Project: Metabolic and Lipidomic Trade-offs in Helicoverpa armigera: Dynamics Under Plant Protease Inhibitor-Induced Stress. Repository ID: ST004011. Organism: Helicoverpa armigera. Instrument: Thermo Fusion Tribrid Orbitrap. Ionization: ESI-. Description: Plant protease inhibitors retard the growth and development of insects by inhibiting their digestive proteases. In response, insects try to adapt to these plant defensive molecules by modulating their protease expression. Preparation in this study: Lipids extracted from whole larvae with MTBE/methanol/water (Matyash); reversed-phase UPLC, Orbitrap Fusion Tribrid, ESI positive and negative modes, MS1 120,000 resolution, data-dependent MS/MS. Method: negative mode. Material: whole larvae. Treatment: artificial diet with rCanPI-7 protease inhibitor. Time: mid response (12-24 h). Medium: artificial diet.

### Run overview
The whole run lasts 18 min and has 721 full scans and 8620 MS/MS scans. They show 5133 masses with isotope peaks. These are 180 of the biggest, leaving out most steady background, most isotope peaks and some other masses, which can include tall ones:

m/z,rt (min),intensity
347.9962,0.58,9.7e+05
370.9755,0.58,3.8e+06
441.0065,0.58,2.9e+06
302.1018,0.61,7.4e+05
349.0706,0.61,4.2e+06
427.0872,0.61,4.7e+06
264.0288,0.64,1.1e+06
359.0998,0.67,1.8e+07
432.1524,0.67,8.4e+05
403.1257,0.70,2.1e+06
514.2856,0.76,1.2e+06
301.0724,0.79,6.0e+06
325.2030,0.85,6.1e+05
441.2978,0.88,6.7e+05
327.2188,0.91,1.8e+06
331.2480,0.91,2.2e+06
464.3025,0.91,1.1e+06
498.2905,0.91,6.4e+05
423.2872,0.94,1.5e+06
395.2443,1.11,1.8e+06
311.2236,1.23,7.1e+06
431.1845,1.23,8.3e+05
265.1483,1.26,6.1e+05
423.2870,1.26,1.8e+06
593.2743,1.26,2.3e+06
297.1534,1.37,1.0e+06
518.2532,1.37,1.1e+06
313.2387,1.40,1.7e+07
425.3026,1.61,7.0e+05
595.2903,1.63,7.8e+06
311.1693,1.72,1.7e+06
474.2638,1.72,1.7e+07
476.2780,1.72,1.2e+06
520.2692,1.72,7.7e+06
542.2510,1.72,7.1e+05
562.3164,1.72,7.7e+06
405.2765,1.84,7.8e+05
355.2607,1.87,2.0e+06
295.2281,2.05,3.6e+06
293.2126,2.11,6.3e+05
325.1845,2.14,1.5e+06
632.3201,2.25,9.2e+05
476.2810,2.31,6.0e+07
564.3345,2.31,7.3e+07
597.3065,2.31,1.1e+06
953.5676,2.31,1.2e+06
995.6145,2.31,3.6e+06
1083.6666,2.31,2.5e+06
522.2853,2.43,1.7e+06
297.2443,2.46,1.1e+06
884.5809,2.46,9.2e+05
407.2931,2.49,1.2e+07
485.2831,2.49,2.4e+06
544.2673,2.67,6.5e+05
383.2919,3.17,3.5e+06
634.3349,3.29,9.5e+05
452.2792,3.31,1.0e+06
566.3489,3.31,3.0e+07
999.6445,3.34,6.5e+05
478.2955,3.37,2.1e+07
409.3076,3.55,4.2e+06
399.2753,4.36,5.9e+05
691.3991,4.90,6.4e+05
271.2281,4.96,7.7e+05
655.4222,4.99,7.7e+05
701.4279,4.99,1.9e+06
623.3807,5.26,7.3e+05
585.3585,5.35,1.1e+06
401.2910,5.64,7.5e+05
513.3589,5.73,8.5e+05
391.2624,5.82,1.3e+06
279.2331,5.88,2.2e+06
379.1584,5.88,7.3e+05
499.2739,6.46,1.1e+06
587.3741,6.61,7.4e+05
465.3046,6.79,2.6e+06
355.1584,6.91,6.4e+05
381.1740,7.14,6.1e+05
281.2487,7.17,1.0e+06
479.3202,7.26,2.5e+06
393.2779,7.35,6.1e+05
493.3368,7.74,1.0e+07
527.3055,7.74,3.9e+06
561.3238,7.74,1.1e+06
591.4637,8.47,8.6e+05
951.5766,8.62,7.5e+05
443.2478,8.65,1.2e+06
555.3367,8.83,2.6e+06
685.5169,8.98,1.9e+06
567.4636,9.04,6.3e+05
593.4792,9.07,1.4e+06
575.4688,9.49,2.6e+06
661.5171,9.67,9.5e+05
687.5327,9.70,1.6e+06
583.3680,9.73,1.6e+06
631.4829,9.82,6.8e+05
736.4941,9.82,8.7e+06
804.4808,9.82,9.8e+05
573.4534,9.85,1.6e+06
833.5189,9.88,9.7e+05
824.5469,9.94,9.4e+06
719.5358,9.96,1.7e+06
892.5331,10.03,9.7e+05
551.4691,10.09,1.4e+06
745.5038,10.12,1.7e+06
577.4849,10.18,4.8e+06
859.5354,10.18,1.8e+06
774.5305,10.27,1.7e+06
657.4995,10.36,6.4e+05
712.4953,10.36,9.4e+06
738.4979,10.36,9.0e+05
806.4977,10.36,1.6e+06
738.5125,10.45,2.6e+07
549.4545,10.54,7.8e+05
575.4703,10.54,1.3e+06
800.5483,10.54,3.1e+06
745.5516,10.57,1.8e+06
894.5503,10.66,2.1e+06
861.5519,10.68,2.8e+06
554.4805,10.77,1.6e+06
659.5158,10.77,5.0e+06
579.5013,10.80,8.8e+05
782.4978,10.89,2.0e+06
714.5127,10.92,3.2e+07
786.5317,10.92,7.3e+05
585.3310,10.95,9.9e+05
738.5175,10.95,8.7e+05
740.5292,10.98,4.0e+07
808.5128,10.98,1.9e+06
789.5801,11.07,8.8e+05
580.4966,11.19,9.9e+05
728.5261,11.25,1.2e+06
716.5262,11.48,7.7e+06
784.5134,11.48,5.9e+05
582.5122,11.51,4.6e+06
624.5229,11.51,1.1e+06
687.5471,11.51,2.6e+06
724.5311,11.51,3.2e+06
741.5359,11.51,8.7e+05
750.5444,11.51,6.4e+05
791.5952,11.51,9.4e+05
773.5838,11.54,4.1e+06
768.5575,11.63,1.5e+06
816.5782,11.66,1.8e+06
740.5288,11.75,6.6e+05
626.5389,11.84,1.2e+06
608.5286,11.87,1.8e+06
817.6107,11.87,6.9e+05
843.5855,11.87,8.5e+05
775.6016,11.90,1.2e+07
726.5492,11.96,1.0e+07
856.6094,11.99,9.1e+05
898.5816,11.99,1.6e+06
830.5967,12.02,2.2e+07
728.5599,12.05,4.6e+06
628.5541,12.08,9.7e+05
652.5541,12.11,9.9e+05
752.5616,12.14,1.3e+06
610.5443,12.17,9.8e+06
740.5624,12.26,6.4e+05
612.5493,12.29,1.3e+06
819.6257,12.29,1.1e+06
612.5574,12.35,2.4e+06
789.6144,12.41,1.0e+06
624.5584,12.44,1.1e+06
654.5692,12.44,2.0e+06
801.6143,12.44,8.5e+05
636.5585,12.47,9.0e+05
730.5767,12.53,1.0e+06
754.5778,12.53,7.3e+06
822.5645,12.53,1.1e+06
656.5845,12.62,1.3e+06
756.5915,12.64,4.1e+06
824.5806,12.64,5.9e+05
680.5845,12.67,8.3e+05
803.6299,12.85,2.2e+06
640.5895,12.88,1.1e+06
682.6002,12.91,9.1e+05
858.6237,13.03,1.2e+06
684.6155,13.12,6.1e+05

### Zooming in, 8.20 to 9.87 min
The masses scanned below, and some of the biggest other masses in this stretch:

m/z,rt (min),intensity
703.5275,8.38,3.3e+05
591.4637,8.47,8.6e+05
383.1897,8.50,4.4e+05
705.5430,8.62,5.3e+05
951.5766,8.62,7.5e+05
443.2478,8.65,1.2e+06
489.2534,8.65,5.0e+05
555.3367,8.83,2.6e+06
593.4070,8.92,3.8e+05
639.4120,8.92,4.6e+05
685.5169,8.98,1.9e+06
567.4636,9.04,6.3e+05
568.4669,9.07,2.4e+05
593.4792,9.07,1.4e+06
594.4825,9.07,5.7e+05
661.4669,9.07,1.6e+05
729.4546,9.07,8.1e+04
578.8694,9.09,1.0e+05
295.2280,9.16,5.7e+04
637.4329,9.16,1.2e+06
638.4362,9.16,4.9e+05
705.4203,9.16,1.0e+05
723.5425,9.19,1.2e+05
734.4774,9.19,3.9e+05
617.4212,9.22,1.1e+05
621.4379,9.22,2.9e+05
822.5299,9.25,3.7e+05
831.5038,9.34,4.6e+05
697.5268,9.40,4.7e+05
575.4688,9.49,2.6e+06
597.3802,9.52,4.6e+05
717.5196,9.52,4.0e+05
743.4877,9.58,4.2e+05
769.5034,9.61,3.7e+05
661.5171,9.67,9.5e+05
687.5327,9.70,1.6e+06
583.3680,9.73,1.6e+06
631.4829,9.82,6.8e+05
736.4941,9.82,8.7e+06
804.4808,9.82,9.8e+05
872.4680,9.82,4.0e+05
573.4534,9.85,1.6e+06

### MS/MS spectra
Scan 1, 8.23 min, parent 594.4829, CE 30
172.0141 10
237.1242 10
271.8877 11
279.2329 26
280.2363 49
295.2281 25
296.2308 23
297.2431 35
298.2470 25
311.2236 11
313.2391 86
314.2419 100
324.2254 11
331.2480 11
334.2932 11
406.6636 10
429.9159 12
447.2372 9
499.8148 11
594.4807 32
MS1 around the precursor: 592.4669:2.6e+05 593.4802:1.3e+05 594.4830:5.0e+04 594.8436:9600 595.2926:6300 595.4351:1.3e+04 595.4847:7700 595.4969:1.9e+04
Ion formula C36H65O6-; adduct and structure open. The selected precursor is its M+1 isotope peak.

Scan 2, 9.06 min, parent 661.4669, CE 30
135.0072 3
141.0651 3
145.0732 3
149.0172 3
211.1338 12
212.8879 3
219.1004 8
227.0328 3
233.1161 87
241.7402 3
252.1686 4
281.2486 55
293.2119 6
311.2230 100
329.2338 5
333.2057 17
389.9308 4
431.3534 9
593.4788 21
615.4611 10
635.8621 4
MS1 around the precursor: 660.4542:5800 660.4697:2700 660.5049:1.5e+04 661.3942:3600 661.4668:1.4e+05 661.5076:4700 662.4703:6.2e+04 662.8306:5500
Ion formula C37H66NaO8-; adduct and structure open. Estimated probability 0.97. Likely class: Fatty Acyls. Another ion of the same compound would help confirm this.
Fragment ions:
- m/z 211.1338 C12H19O3-
- m/z 219.1004 C11H16NaO3-
- m/z 233.1161 C12H18NaO3-
- m/z 281.2486 C18H33O2-
- m/z 293.2119 C18H29O3-
- m/z 311.2230 C18H31O4-
- m/z 329.2338 C18H33O5-
- m/z 333.2057 C18H30NaO4-
- m/z 431.3534 C28H47O3-
- m/z 615.4611 C36H64NaO6- (CH2O2 lost)

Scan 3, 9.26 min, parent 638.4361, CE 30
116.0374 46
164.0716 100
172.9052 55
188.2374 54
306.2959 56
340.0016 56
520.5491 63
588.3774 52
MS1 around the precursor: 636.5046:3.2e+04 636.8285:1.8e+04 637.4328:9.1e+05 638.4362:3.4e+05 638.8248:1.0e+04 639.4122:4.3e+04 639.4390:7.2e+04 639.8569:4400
Best ion formula, uncertain: C36H61O9-. The selected precursor is its M+1 isotope peak.

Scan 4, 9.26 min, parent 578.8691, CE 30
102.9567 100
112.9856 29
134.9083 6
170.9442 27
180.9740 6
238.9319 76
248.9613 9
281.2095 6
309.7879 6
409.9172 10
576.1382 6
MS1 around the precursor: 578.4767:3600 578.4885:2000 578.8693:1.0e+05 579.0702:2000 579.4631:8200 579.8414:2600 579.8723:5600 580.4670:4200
Reads as inorganic or metal-containing ion. Estimated probability 0.80.

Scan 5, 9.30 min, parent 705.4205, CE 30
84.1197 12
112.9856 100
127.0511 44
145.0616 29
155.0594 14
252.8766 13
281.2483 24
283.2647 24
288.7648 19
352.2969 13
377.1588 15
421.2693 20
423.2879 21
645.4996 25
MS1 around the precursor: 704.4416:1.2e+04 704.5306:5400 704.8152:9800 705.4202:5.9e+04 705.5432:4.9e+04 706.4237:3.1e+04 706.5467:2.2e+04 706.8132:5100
Best ion formula, uncertain: C37H62NaO11-. Another ion of the same compound would help confirm this. Estimated probability 0.70.
Fragment ions:
- m/z 112.9856 C2H2NaO4-
- m/z 281.2483 C18H33O2-
- m/z 283.2647 C18H35O2-
- m/z 377.1588 C18H26NaO7-
- m/z 423.2879 C26H40NaO3-

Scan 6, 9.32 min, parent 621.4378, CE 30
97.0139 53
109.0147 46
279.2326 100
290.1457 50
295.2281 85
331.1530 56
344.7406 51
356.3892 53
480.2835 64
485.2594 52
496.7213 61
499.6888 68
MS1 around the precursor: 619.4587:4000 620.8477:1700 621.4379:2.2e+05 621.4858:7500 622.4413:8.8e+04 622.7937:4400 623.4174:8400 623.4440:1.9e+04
[M+HCOO]- of C35H60O6; a weak lead is Daucosterol, CCC(CCC(C)C1CCC2C3CC=C4CC(OC5OC(CO)C(O)C(O)C5O)CCC4(C)C3CCC12C)C(C)C or something close to it.

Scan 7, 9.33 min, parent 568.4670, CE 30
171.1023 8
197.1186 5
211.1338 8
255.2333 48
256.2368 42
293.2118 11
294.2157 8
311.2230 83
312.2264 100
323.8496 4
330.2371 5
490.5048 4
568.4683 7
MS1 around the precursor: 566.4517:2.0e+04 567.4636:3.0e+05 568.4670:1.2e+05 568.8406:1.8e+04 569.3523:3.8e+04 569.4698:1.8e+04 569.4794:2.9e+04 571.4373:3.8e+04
Ion formula C34H63O6-; adduct and structure open. The selected precursor is its M+1 isotope peak. Estimated probability 0.97.

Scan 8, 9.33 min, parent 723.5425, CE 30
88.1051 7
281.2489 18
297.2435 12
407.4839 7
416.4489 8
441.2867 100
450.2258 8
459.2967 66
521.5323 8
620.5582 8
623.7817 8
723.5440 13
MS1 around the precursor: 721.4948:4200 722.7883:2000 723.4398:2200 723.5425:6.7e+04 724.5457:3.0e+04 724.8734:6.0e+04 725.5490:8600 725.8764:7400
Ion C42H75O9-, likely [M-H]- of C42H76O9; structure open. Estimated probability 0.83.
Fragment ions:
- m/z 281.2489 C18H33O2-
- m/z 297.2435 C18H33O3-
- m/z 441.2867 C24H41O7-
- m/z 459.2967 C24H43O8-
- m/z 521.5323 C35H69O2-
- m/z 723.5440 C42H75O9- (precursor)
Candidates for C42H76O9 [M-H]-, with the chance of each:
- 0.07 CCCCCCCCC=CCCCCCCCC(=O)OCC1OC(OCCCCCCCCC=CCCCCCCCC(=O)O)C(O)C(O)C1O (in silico)
- 0.04 CCCCCCCCC=CCCCCCCCC(=O)OCC1OC(OC(C)CCCCCCC=CCCCCCCCC(=O)O)C(O)C(O)C1O (in silico)
- 0.89 other

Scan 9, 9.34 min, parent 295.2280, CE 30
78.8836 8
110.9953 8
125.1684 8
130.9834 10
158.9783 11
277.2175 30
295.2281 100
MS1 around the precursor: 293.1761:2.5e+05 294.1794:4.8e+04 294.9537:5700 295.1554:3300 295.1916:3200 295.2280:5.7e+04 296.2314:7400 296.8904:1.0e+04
Ion formula C18H31O3-; adduct and structure open. Possibly formed in the source.

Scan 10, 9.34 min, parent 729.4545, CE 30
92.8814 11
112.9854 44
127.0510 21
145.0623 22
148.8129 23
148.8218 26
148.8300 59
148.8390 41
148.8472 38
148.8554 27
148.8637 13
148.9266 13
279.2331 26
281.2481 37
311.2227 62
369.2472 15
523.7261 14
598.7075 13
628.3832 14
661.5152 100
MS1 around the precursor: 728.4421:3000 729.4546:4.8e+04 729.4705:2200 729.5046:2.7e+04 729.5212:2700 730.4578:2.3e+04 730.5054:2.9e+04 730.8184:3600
Not annotated.

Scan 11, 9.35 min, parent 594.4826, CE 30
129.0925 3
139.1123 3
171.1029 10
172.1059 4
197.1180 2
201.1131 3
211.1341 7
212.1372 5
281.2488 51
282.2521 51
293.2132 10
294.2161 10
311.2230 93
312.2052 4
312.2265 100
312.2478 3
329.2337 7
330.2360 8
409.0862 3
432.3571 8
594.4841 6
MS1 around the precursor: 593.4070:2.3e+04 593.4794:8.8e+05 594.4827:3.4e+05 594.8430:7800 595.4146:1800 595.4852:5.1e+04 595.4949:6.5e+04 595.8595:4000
Ion formula C36H65O6-; adduct and structure open. The selected precursor is its M+1 isotope peak.

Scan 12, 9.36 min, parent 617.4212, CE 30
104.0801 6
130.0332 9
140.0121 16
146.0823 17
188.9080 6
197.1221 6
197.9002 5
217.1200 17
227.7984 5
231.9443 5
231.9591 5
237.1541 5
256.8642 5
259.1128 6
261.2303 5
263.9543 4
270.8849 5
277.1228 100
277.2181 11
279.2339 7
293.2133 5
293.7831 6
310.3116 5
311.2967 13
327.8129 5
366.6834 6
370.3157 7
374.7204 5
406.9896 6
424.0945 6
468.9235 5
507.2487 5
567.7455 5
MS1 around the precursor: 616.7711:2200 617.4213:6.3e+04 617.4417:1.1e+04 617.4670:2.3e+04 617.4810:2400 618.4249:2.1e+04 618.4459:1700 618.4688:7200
Best ion formula, uncertain: C32H61N2O7S-. Estimated probability 0.66.
Fragment ions:
- m/z 130.0332 C5H8NOS-
- m/z 140.0121 C6H4O4-•
- m/z 146.0823 C6H12NO3-
- m/z 217.1200 C9H17N2O4-
- m/z 237.1541 C11H25O3S-
- m/z 277.2181 C18H29O2-
- m/z 279.2339 C18H31O2-
- m/z 293.2133 C18H29O3-
- m/z 310.3116 C20H40NO-
- m/z 311.2967 C20H39O2-
- m/z 370.3157 C22H44NOS-
Candidates for C31H60N2O5S [M+HCOO]-, with the chance of each:
- 0.14 CCCCCCCCCCCCCCCCCCCC(=O)SCCNC(=O)CCNC(=O)C(O)C(C)(C)CO (in silico)
- 0.86 other

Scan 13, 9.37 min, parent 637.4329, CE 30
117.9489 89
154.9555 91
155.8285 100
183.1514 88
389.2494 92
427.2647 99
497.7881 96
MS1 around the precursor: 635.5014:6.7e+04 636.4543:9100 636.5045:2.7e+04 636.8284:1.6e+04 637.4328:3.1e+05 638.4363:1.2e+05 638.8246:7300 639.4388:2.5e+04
Best ion formula, uncertain: C36H61O9-. This scan alone may not settle the call. Some main peaks are unassigned, so the spectrum may be mixed.

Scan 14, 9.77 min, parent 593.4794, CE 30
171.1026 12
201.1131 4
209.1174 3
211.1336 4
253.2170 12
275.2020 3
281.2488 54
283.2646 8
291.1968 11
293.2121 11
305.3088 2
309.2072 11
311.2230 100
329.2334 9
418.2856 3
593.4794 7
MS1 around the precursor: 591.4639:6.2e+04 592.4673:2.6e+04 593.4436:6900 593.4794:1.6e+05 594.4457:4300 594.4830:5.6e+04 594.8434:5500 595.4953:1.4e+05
Ion formula C36H65O6-; adduct and structure open. Estimated probability 1.00. Likely class: Fatty Acyls.
Fragment ions:
- m/z 171.1026 C9H15O3-
- m/z 253.2170 C16H29O2-
- m/z 281.2488 C18H33O2-
- m/z 283.2646 C18H35O2-
- m/z 291.1968 C18H27O3-
- m/z 293.2121 C18H29O3-
- m/z 309.2072 C18H29O4-
- m/z 311.2230 C18H31O4-
- m/z 329.2334 C18H33O5-
- m/z 593.4794 C36H65O6- (precursor)

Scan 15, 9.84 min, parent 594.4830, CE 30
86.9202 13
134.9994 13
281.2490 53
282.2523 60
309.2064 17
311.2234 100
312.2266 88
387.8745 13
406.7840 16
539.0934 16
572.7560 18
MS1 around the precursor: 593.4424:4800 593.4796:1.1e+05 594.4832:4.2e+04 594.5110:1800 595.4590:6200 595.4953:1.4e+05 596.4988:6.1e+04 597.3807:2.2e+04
Best ion formula, uncertain: C36H65O6-. The selected precursor is its M+1 isotope peak.

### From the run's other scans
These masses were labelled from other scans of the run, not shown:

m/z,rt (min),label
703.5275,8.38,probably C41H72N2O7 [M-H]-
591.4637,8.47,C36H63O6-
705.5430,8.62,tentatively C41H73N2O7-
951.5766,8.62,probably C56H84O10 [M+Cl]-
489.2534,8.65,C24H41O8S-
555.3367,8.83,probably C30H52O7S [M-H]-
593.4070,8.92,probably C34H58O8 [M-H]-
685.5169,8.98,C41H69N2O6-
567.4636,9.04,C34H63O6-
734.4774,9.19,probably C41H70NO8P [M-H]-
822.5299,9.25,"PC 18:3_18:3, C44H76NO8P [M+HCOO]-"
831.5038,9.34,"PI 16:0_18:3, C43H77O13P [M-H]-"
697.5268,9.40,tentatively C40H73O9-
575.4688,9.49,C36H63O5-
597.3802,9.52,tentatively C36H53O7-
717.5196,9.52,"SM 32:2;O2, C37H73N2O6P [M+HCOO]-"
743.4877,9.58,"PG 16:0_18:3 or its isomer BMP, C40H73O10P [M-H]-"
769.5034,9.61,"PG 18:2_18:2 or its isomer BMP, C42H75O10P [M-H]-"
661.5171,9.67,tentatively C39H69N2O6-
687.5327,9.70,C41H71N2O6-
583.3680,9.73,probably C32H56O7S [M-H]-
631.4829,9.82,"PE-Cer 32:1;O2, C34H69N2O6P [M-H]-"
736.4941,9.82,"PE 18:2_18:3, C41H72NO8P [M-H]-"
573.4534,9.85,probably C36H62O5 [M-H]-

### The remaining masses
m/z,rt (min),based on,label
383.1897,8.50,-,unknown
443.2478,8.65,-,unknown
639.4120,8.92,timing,probably [M+HCOO]- of the molecule that gives 593.4070 (C34H58O8)
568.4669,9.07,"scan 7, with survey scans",probably an isotope peak of 567.4636
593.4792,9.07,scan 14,C36H65O6-
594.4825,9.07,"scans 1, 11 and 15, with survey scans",probably an isotope peak of 593.4792
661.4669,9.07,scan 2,probably C37H66NaO8-
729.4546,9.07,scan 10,unknown
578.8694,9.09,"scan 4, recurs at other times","probably an inorganic or metal-containing ion (perhaps background, or a peak's tail)"
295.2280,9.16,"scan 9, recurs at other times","probably C18H31O3- (perhaps background, or a peak's tail)"
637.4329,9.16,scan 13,tentatively C36H61O9- (the spectrum may be mixed)
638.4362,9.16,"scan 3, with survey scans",probably an isotope peak of 637.4329
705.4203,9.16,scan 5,tentatively C37H62NaO11-
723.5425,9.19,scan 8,probably C42H76O9 [M-H]-
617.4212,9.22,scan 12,tentatively C32H61N2O7S-
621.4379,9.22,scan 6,"tentatively Daucosterol or an isomer, C35H60O6 [M+HCOO]-"
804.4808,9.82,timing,probably [M-H+HCOONa]- of the molecule that gives 736.4941 (PE 18:2_18:3)
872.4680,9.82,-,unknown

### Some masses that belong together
- At 8.92 min, 2 masses probably come from one molecule, C34H58O8: 593.4070 [M-H]- and 639.4120 [M+HCOO]-.
- At 9.82 min, 2 masses probably come from one molecule, PE 18:2_18:3 (C41H72NO8P): 736.4941 [M-H]- and 804.4808 [M-H+HCOONa]-.